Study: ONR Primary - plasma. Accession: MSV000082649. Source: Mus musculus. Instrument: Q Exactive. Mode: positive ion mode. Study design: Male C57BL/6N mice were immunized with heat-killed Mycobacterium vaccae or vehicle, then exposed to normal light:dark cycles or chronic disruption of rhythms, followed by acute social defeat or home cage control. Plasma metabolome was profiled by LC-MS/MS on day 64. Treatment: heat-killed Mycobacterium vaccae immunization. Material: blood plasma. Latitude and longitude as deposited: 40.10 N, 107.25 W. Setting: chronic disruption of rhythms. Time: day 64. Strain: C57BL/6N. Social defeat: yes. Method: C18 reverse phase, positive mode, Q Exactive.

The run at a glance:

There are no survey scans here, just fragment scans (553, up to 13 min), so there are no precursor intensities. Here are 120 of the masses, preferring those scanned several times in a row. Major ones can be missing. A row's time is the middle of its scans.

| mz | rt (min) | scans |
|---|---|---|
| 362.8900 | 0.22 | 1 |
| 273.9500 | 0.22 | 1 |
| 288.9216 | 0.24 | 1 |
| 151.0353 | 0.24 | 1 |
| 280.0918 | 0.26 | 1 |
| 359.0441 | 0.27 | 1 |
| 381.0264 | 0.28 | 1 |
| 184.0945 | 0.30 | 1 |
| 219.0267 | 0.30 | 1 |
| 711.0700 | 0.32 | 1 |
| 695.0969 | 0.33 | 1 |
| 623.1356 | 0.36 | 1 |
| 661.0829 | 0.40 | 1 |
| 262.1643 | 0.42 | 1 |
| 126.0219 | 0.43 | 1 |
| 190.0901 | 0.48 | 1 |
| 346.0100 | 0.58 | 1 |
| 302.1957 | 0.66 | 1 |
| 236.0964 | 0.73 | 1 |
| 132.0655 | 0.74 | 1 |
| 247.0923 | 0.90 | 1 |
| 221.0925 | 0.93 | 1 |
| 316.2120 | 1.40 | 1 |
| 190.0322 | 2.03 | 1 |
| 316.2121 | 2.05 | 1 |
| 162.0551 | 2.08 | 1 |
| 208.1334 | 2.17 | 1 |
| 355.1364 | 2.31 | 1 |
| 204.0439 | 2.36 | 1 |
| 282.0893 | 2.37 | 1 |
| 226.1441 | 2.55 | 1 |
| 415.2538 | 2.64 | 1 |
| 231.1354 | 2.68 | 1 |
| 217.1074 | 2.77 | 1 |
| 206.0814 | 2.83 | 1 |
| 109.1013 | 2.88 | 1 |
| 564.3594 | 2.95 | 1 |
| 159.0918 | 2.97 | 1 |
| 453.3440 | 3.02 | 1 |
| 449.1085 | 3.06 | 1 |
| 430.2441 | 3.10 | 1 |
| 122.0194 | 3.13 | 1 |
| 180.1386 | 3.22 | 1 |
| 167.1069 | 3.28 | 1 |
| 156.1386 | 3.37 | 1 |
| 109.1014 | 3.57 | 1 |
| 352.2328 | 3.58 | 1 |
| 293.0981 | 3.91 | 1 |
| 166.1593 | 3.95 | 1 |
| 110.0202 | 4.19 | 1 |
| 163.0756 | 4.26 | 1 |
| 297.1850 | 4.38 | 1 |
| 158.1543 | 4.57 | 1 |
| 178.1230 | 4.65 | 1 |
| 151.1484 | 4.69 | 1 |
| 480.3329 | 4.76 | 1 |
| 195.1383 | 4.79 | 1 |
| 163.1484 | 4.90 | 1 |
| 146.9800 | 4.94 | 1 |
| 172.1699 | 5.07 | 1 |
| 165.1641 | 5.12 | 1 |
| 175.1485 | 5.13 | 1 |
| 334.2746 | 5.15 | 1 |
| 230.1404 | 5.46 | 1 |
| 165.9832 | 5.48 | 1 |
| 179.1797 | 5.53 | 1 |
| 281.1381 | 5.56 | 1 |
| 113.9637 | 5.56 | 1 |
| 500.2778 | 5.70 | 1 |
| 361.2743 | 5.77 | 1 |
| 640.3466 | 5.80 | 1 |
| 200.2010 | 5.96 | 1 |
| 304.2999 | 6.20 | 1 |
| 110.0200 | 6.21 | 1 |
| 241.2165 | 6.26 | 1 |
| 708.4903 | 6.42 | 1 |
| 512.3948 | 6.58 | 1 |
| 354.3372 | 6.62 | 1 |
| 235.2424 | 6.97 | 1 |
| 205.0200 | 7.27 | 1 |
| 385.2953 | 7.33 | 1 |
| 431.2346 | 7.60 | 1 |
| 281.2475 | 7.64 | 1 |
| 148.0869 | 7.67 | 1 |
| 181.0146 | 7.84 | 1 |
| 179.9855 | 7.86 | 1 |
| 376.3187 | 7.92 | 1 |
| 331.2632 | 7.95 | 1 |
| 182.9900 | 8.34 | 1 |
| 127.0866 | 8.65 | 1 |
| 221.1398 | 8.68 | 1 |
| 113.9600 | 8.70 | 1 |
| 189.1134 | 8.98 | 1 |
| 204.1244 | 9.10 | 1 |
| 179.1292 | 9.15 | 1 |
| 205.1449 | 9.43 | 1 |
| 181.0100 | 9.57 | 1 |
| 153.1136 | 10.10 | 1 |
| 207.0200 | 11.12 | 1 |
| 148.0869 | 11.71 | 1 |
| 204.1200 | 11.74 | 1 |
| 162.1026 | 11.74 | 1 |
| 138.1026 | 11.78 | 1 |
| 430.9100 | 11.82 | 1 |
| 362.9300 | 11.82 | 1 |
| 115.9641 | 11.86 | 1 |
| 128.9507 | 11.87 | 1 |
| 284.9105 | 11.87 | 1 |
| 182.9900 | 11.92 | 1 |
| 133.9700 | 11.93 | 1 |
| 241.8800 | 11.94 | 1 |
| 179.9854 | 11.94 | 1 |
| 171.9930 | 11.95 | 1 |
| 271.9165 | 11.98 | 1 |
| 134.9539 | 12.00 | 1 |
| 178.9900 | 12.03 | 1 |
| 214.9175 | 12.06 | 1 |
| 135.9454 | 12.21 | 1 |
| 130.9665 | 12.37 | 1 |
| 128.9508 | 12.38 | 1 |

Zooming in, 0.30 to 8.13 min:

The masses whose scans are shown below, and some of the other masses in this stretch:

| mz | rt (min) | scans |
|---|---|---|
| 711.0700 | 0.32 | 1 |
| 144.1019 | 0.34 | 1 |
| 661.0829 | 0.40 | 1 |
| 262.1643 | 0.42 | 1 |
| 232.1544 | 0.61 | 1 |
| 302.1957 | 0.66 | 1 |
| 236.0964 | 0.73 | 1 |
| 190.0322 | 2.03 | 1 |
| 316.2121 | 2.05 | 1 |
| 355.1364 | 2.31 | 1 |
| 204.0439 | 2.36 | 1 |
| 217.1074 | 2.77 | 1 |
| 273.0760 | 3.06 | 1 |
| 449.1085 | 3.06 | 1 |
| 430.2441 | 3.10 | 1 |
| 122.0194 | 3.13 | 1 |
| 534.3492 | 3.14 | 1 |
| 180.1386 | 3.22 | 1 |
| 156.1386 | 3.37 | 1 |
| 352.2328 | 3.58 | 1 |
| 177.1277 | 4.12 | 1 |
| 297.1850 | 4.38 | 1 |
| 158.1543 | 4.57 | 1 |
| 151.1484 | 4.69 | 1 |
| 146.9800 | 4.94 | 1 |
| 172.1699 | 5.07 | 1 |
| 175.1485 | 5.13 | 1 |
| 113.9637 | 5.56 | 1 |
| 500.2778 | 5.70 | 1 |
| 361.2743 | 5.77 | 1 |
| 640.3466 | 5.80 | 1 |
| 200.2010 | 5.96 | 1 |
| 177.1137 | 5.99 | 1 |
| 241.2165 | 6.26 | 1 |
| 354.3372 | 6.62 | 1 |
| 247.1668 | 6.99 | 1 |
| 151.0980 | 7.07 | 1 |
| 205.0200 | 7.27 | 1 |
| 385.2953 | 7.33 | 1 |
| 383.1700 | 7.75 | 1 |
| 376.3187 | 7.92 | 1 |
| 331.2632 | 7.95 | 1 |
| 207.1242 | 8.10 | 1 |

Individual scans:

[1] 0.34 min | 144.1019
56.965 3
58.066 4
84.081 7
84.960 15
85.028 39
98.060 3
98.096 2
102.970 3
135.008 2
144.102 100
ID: Composition C7H14NO2+; not identified further.
Annotated peaks: m/z 144.102 C7H14NO2+ precursor; m/z 98.096 C6H12N+ (CH2O2 lost); m/z 98.060 C5H8NO+ (C2H6O lost); m/z 85.028 C4H5O2+ (C3H9N lost); m/z 84.081 C5H10N+ (C2H4O2 lost); m/z 58.066 C3H8N+ (C4H6O2 lost)

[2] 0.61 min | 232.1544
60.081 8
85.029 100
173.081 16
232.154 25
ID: Composition C11H22NO4+; not identified further. Likely class: Fatty Acyls.
Annotated peaks: m/z 232.154 C11H22NO4+ precursor; m/z 173.081 C8H13O4+ (C3H9N lost); m/z 85.029 C4H5O2+ (C7H17NO2 lost); m/z 60.081 C3H10N+ (C8H12O4 lost)

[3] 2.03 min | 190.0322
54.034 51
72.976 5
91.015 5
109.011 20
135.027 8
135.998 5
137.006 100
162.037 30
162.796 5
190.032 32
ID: Composition C10H8NOS+; not identified further.
Annotated peaks: m/z 190.032 C10H8NOS+ precursor; m/z 162.037 C9H8NS+ (CO lost); m/z 137.006 C7H5OS+ (C3H3N lost); m/z 135.027 C8H7S+ (C2HNO lost); m/z 109.011 C6H5S+ (C4H3NO lost); m/z 54.034 C3H4N+ (C7H4OS lost)

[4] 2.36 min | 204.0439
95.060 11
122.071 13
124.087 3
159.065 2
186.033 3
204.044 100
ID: Composition C6H10N3O3S+; not identified further.
Annotated peaks: m/z 204.044 C6H10N3O3S+ precursor; m/z 186.033 C6H8N3O2S+ (H2O lost); m/z 124.087 C6H10N3+ (SO3 lost); m/z 122.071 C6H8N3+ (H2O3S lost); m/z 95.060 C5H7N2+ (CH3NO3S lost)

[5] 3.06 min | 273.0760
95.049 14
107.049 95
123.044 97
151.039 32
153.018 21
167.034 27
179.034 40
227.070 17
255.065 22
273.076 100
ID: Composition C15H13O5+; not identified further. Likely class: Isoflavonoids.
Annotated peaks: m/z 273.076 C15H13O5+ precursor; m/z 255.065 C15H11O4+ (H2O lost); m/z 227.070 C14H11O3+ (CH2O2 lost); m/z 179.034 C9H7O4+ (C6H6O lost); m/z 167.034 C8H7O4+ (C7H6O lost); m/z 153.018 C7H5O4+ (C8H8O lost); m/z 151.039 C8H7O3+ (C7H6O2 lost); m/z 123.044 C7H7O2+ (C8H6O3 lost); m/z 107.049 C7H7O+ (C8H6O4 lost); m/z 95.049 C6H7O+ (C9H6O4 lost)

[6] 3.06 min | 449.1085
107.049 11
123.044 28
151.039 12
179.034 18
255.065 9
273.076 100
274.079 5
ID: Composition C21H21O11+; not identified further.
Annotated peaks: m/z 273.076 C15H13O5+ (C6H8O6 lost); m/z 255.065 C15H11O4+ (C6H10O7 lost); m/z 179.034 C9H7O4+; m/z 151.039 C8H7O3+; m/z 123.044 C7H7O2+; m/z 107.049 C7H7O+

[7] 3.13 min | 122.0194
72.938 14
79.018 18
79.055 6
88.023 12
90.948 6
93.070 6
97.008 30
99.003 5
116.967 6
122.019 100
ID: No formula scored well. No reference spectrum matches.

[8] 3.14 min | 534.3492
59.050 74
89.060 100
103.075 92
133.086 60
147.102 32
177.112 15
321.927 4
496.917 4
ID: Likely COCCOCCOCCOCCOCCOCCOCCOCCOCCOCCOCCO (C23H48O12, [M+NH4]+). Likely class: Organooxygen compounds.
Annotated peaks: m/z 177.112 C8H17O4+; m/z 147.102 C7H15O3+; m/z 133.086 C6H13O3+; m/z 103.075 C5H11O2+; m/z 89.060 C4H9O2+; m/z 59.050 C3H7O+
Possible structures for C23H48O12 [M+NH4]+ (probability): COCCOCCOCCOCCOCCOCCOCCOCCOCCOCCOCCO 72%; other 28%

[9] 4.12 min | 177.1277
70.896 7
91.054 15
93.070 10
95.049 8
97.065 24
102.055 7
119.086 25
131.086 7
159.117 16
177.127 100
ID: Composition C12H17O+; not identified further.
Annotated peaks: m/z 177.127 C12H17O+ precursor; m/z 159.117 C12H15+ (H2O lost); m/z 131.086 C10H11+ (C2H6O lost); m/z 119.086 C9H11+ (C3H6O lost); m/z 97.065 C6H9O+ (C6H8 lost); m/z 95.049 C6H7O+ (C6H10 lost); m/z 93.070 C7H9+ (C5H8O lost); m/z 91.054 C7H7+ (C5H10O lost)

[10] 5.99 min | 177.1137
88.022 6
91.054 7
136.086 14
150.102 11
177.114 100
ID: Ion formula probably C9H13N4+.
Annotated peaks: m/z 177.114 C9H13N4+ precursor; m/z 150.102 C8H12N3+ (HCN lost); m/z 136.086 C7H10N3+ (C2H3N lost); m/z 91.054 C7H7+ (C2H6N4 lost)

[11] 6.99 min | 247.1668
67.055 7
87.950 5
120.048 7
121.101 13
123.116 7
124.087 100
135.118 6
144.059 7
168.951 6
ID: Composition C12H19N6+; not identified further. This scan alone may not settle the call.
Annotated peaks: m/z 124.087 C6H10N3+ (C6H9N3 lost); m/z 67.055 C5H7+ (C7H12N6 lost)

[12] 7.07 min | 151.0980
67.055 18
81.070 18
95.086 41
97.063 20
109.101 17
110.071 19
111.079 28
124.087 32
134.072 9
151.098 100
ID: Composition C7H11N4+; not identified further.
Annotated peaks: m/z 151.098 C7H11N4+ precursor; m/z 134.072 C7H8N3+ (NH3 lost); m/z 124.087 C6H10N3+ (HCN lost); m/z 110.071 C5H8N3+ (C2H3N lost); m/z 67.055 C5H7+ (C2H4N4 lost)

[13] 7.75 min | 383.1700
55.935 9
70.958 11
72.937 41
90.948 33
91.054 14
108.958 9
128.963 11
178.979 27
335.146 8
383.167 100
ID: Reads as iron adduct ion (FeC13H33N3O6+). This scan alone may not settle the call.

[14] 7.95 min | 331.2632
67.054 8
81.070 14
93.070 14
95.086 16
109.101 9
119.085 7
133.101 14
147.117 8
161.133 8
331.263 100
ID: Tentatively the lipid FA 22:4;O (C22H36O3, [M+H-H2O]+).
Annotated peaks: m/z 331.263 C22H35O2+ precursor; m/z 161.133 C12H17+ (C10H18O2 lost); m/z 147.117 C11H15+ (C11H20O2 lost); m/z 133.101 C10H13+ (C12H22O2 lost); m/z 119.085 C9H11+; m/z 109.101 C8H13+; m/z 95.086 C7H11+; m/z 93.070 C7H9+; m/z 81.070 C6H9+; m/z 67.054 C5H7+

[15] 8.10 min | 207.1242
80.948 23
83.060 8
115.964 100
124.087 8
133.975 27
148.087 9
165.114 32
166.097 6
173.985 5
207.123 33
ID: Ion formula probably C10H15N4O+. This ion alone may not settle the call. Much of the strong signal is not assigned to this ion.

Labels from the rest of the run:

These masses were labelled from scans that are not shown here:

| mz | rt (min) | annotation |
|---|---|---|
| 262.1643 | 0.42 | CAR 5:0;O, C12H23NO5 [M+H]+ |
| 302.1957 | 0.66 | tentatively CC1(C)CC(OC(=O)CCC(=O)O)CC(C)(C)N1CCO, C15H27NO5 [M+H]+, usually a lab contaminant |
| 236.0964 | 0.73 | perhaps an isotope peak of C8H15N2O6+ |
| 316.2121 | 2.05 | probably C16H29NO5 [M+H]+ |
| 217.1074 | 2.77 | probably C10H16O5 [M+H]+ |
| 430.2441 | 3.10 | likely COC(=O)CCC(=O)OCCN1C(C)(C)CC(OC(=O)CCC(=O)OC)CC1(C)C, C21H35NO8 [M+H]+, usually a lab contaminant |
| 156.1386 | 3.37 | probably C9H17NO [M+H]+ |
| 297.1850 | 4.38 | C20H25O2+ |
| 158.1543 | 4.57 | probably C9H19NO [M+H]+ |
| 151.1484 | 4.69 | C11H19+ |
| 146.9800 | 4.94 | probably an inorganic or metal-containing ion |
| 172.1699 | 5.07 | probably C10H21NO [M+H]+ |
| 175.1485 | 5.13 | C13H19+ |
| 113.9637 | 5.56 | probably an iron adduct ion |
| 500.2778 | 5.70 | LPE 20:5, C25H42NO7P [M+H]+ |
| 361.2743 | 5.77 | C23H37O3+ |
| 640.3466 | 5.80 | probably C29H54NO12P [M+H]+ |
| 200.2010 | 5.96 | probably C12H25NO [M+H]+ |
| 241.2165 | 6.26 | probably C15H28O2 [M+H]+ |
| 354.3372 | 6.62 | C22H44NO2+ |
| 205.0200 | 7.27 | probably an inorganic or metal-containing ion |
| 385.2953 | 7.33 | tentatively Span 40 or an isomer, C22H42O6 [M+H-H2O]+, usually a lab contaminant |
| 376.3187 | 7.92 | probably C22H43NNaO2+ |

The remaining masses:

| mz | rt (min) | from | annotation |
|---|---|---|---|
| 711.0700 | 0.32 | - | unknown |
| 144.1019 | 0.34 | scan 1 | C7H14NO2+ |
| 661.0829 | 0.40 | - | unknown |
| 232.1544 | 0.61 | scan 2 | C11H22NO4+ |
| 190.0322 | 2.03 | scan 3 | C10H8NOS+ |
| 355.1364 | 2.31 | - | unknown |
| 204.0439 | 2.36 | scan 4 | C6H10N3O3S+ |
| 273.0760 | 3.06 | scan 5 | C15H13O5+ |
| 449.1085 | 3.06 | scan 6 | C21H21O11+ |
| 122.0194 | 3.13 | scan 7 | unknown |
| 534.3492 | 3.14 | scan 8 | likely COCCOCCOCCOCCOCCOCCOCCOCCOCCOCCOCCO, C23H48O12 [M+NH4]+, usually a lab contaminant |
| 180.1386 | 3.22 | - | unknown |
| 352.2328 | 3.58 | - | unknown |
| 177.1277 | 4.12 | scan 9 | C12H17O+ |
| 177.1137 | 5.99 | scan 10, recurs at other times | tentatively C9H13N4+ (perhaps background, or a peak's tail) |
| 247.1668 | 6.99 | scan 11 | probably C12H19N6+ |
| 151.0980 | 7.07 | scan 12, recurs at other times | C7H11N4+ (perhaps background, or a peak's tail) |
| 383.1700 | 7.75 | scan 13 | probably an iron adduct ion |
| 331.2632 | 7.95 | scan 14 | tentatively FA 22:4;O, C22H36O3 [M+H-H2O]+ |
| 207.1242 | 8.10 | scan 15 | tentatively C10H15N4O+ (the spectrum may be mixed) |